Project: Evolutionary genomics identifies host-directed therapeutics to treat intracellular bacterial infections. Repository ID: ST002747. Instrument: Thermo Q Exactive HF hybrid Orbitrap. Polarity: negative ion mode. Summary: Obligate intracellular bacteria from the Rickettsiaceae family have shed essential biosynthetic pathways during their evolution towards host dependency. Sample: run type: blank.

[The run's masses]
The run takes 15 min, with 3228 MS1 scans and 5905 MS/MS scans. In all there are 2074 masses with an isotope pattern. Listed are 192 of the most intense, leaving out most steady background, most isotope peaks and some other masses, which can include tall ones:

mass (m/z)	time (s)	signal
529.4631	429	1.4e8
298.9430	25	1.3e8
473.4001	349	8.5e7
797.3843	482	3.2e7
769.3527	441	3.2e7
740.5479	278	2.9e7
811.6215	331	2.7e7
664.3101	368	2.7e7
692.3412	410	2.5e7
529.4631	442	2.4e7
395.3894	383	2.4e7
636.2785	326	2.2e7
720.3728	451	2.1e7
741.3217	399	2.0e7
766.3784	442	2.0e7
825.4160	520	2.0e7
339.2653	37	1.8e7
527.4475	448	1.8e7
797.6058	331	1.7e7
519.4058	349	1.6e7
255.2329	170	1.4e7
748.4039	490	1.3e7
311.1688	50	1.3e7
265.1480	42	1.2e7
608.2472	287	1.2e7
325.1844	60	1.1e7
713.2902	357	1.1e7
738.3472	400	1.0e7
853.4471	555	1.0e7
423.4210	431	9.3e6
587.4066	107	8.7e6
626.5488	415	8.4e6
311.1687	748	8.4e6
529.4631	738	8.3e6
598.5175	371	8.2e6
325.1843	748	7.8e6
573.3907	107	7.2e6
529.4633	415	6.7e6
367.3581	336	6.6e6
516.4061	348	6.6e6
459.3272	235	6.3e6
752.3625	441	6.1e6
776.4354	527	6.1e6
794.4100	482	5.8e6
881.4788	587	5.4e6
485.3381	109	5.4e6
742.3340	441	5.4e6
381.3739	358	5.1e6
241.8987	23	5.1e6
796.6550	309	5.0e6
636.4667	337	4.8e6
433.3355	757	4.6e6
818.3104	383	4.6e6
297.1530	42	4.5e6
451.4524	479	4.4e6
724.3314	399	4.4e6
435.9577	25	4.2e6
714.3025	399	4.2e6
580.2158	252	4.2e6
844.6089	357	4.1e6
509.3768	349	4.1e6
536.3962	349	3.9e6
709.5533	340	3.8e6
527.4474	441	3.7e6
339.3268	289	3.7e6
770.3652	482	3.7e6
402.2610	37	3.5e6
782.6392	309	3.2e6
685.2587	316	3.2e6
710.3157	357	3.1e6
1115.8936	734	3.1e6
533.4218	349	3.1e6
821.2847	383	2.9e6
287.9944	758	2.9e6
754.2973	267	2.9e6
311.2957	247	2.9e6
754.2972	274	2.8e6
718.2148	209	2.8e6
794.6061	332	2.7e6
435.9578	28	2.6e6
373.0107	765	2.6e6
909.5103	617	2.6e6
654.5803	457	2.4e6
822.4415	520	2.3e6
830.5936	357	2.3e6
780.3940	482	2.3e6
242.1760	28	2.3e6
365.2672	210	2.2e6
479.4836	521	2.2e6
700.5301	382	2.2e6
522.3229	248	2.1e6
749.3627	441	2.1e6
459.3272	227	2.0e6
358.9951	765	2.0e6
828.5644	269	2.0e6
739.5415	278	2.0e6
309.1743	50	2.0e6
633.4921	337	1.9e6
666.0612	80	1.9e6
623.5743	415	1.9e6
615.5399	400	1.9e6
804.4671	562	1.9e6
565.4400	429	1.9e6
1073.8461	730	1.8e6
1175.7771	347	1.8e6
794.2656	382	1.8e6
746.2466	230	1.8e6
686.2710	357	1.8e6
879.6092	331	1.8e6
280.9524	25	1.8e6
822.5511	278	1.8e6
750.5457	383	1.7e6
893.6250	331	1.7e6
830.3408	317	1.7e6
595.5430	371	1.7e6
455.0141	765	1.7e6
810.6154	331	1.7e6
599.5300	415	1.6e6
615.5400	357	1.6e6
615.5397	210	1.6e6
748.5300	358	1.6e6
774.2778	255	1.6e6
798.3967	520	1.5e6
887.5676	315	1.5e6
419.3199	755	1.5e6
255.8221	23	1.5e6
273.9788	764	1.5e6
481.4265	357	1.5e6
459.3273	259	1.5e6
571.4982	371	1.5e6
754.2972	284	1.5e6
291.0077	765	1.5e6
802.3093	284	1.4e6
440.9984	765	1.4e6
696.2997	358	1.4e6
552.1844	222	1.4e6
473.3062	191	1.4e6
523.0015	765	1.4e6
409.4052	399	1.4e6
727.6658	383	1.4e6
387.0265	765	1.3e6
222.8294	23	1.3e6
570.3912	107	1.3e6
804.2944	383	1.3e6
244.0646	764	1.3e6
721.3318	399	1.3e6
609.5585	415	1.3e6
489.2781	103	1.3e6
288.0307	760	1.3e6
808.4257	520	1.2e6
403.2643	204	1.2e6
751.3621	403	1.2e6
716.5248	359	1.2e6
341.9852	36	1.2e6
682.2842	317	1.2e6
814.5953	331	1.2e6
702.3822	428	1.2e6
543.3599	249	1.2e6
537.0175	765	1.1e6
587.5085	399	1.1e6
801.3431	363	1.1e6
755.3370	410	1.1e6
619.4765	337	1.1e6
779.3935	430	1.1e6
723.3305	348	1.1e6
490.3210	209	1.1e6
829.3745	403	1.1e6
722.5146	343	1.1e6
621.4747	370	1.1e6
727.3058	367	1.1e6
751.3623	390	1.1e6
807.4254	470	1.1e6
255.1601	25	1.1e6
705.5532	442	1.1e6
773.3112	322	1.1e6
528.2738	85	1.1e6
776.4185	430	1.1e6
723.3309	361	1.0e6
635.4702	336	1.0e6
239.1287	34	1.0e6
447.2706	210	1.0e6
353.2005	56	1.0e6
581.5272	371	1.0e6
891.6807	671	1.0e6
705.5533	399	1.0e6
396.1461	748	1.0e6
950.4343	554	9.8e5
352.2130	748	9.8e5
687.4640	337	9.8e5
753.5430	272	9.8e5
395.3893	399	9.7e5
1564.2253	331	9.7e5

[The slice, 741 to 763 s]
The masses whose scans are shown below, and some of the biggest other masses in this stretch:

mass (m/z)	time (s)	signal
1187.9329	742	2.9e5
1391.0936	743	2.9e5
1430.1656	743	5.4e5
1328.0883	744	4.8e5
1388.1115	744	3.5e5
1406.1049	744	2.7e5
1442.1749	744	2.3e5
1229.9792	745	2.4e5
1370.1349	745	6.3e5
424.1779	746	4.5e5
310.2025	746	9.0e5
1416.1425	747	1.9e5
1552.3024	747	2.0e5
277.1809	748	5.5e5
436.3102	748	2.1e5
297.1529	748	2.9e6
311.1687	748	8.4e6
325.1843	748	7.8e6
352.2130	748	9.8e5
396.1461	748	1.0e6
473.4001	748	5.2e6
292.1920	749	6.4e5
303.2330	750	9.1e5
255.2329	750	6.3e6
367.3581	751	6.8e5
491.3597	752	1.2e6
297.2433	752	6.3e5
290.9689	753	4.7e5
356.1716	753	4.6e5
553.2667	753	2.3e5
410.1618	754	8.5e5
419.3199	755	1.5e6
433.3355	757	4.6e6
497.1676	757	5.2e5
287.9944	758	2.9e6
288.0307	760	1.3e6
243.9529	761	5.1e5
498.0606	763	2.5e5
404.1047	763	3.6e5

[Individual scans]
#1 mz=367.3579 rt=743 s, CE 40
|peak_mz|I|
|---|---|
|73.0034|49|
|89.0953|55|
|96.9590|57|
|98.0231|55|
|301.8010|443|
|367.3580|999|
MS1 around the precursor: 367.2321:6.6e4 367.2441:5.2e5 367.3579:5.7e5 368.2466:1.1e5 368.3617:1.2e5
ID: Tentative composition C24H47O2-. The spectrum may be mixed.

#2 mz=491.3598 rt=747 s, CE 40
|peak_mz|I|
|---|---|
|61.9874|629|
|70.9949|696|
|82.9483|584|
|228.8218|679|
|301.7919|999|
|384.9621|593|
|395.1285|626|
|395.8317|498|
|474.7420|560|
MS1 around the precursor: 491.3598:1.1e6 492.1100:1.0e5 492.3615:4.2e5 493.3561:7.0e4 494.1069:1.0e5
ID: Tentative composition C26H51O8-. This scan alone may not settle the call. Some main peaks are unassigned, so the spectrum may be mixed.

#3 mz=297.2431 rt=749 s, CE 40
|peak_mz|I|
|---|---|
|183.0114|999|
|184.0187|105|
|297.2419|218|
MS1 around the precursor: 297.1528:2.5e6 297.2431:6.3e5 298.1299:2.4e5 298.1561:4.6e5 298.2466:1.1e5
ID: Ion C18H33O3-, likely [M-H]- of C18H34O3; structure open. The spectrum may be mixed.

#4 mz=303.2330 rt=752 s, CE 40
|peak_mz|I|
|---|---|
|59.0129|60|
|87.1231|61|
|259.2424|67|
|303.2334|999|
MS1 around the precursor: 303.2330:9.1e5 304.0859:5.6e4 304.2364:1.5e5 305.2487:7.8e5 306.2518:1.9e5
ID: Ion C20H31O2-, likely [M-H]- of C20H32O2; structure open. Class: Fatty Acyls.
Annotated peaks:
- 303.2334: C20H31O2- precursor
- 259.2424: C19H31- (loss of CO2)
- 59.0129: C2H3O2-

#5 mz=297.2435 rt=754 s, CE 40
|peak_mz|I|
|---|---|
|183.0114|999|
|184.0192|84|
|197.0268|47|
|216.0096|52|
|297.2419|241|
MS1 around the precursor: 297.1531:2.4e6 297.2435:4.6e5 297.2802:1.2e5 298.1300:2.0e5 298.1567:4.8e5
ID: Ion C18H33O3-, likely [M-H]- of C18H34O3; structure open. The spectrum may be mixed.

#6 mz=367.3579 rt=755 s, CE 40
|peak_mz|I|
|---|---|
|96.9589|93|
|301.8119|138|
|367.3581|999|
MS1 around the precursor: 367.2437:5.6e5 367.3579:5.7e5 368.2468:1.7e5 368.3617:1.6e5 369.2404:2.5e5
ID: Tentative composition C24H47O2-. This scan alone may not settle the call.

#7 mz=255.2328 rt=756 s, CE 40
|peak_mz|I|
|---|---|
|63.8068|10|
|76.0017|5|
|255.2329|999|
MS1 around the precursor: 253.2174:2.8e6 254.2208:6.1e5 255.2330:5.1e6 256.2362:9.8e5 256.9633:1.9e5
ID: Tentative composition C16H31O2-. This scan alone may not settle the call.

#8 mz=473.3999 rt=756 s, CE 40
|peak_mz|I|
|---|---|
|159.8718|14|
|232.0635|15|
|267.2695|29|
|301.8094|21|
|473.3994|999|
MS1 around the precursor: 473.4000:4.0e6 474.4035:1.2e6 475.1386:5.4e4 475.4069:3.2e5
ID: The ion is C31H53O3-.

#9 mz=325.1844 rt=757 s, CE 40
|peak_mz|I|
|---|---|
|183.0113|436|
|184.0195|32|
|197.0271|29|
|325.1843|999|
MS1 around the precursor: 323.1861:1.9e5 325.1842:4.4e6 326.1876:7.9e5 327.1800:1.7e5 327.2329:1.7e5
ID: Tentatively 4-dodecan-6-ylbenzenesulfonic acid, CCCCCCC(CCCCC)c1ccc(S(=O)(=O)O)cc1 or a related isomer (C18H30O3S, [M-H]-). Class: Benzene and substituted derivatives.
Annotated peaks:
- 325.1843: C18H29O3S- precursor
- 197.0271: C9H9O3S-
- 183.0113: C8H7O3S-

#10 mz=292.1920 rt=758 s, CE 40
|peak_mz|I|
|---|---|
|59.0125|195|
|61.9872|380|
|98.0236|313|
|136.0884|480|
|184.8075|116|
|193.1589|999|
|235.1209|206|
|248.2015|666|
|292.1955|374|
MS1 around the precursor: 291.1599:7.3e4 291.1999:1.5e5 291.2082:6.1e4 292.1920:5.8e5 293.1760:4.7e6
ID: Losses from the precursor: CO2 to 248.2015. No formula scored well. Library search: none.

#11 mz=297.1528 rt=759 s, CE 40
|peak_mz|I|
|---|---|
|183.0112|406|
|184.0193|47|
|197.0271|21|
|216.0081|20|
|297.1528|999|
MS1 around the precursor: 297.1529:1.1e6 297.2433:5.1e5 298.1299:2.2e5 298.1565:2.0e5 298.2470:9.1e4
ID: Tentative composition C16H25O3S-. This scan alone may not settle the call.
Candidates for C16H26O3S [M-H]-, with the chance of each:
- C10-LAS, CCCCCCC(CCC)c1ccc(S(=O)(=O)O)cc1 (0.28)
- 4-decan-3-ylbenzenesulfonic acid, CCCCCCCC(CC)c1ccc(S(=O)(=O)O)cc1 (0.09)
- something else (0.63)
Annotated peaks:
- 297.1528: C16H25O3S- precursor
- 197.0271: C9H9O3S-
- 184.0193: C8H8O3S-•
- 183.0112: C8H7O3S-

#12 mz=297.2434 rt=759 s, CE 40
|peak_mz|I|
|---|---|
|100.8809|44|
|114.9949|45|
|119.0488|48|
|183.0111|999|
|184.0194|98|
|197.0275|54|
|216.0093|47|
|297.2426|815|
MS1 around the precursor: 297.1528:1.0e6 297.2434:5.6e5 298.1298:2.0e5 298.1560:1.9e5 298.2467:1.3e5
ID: Ion C18H33O3-, likely [M-H]- of C18H34O3; structure open. The spectrum may be mixed.

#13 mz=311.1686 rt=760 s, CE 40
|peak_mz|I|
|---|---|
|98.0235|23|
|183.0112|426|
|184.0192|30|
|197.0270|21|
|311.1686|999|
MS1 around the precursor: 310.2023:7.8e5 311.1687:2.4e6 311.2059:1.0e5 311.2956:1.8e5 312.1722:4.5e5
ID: Tentatively C11-LAS, CCCCCCC(CCCC)c1ccc(S(=O)(=O)O)cc1 or a related isomer (C17H28O3S, [M-H]-). This scan alone may not settle the call.
Candidates for C17H28O3S [M-H]-, with the chance of each:
- C11-LAS, CCCCCCC(CCCC)c1ccc(S(=O)(=O)O)cc1 (0.17)
- 4-undecan-3-ylbenzenesulfonic acid, CCCCCCCCC(CC)c1ccc(S(=O)(=O)O)cc1 (0.09)
- 4-undecylbenzenesulfonic acid, CCCCCCCCCCCc1ccc(S(=O)(=O)O)cc1 (0.04)
- something else (0.70)
Annotated peaks:
- 311.1686: C17H27O3S- precursor
- 197.0270: C9H9O3S-
- 183.0112: C8H7O3S-

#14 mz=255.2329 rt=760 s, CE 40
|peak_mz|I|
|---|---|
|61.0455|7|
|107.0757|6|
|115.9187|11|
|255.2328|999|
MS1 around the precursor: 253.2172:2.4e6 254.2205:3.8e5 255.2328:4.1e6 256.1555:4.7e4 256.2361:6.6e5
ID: Tentative composition C16H31O2-.

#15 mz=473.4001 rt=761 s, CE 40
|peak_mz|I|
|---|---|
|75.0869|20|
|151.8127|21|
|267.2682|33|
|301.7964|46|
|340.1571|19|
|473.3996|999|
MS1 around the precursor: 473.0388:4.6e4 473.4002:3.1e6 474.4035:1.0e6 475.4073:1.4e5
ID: The ion is C31H53O3-.

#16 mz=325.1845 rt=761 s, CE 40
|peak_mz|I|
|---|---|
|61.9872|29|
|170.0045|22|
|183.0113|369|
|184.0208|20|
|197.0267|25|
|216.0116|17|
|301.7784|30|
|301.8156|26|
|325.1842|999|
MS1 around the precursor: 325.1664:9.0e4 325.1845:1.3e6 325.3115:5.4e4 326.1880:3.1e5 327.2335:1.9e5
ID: Tentatively 4-dodecan-3-ylbenzenesulfonic acid, CCCCCCCCCC(CC)c1ccc(S(=O)(=O)O)cc1 or a related isomer (C18H30O3S, [M-H]-). This scan alone may not settle the call.
Candidates for C18H30O3S [M-H]-, with the chance of each:
- 4-dodecan-3-ylbenzenesulfonic acid, CCCCCCCCCC(CC)c1ccc(S(=O)(=O)O)cc1 (0.22)
- Dodecylbenzenesulfonic acid, CCCCCCCCCCCCc1ccc(S(=O)(=O)O)cc1 (0.07)
- 4-dodecan-4-ylbenzenesulfonic acid, CCCCCCCCC(CCC)c1ccc(S(=O)(=O)O)cc1 (0.05)
- 4-dodecan-6-ylbenzenesulfonic acid, CCCCCCC(CCCCC)c1ccc(S(=O)(=O)O)cc1 (0.05)
- 4-dodecan-5-ylbenzenesulfonic acid, CCCCCCCC(CCCC)c1ccc(S(=O)(=O)O)cc1 (0.05)
- something else (0.56)
Annotated peaks:
- 325.1842: C18H29O3S- precursor
- 183.0113: C8H7O3S-

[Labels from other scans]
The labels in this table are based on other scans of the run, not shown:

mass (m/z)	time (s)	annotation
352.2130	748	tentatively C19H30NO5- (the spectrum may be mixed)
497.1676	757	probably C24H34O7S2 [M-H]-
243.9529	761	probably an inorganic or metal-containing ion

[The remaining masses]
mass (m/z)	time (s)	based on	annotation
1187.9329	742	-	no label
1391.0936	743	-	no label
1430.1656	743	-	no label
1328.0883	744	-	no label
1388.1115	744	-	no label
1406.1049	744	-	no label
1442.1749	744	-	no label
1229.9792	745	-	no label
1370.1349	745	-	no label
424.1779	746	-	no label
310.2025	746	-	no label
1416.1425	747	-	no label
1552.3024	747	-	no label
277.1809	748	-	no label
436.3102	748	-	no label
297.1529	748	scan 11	tentatively C16H25O3S-
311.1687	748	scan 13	tentatively C11-LAS or an isomer, C17H28O3S [M-H]-, usually a lab contaminant
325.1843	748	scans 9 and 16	tentatively 4-dodecan-6-ylbenzenesulfonic acid or an isomer, C18H30O3S [M-H]-, usually a lab contaminant
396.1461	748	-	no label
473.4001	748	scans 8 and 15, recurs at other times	probably C31H53O3- (perhaps background, or a peak's tail)
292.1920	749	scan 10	no label
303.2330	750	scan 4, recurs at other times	probably C20H32O2 [M-H]- (perhaps background, or a peak's tail)
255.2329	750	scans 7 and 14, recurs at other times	tentatively C16H31O2- (perhaps background, or a peak's tail)
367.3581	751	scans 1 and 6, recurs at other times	tentatively C24H47O2- (the spectrum may be mixed) (perhaps background, or a peak's tail)
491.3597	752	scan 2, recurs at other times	tentatively C26H51O8- (the spectrum may be mixed) (perhaps background, or a peak's tail)
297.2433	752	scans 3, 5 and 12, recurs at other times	probably C18H34O3 [M-H]- (the spectrum may be mixed) (perhaps background, or a peak's tail)
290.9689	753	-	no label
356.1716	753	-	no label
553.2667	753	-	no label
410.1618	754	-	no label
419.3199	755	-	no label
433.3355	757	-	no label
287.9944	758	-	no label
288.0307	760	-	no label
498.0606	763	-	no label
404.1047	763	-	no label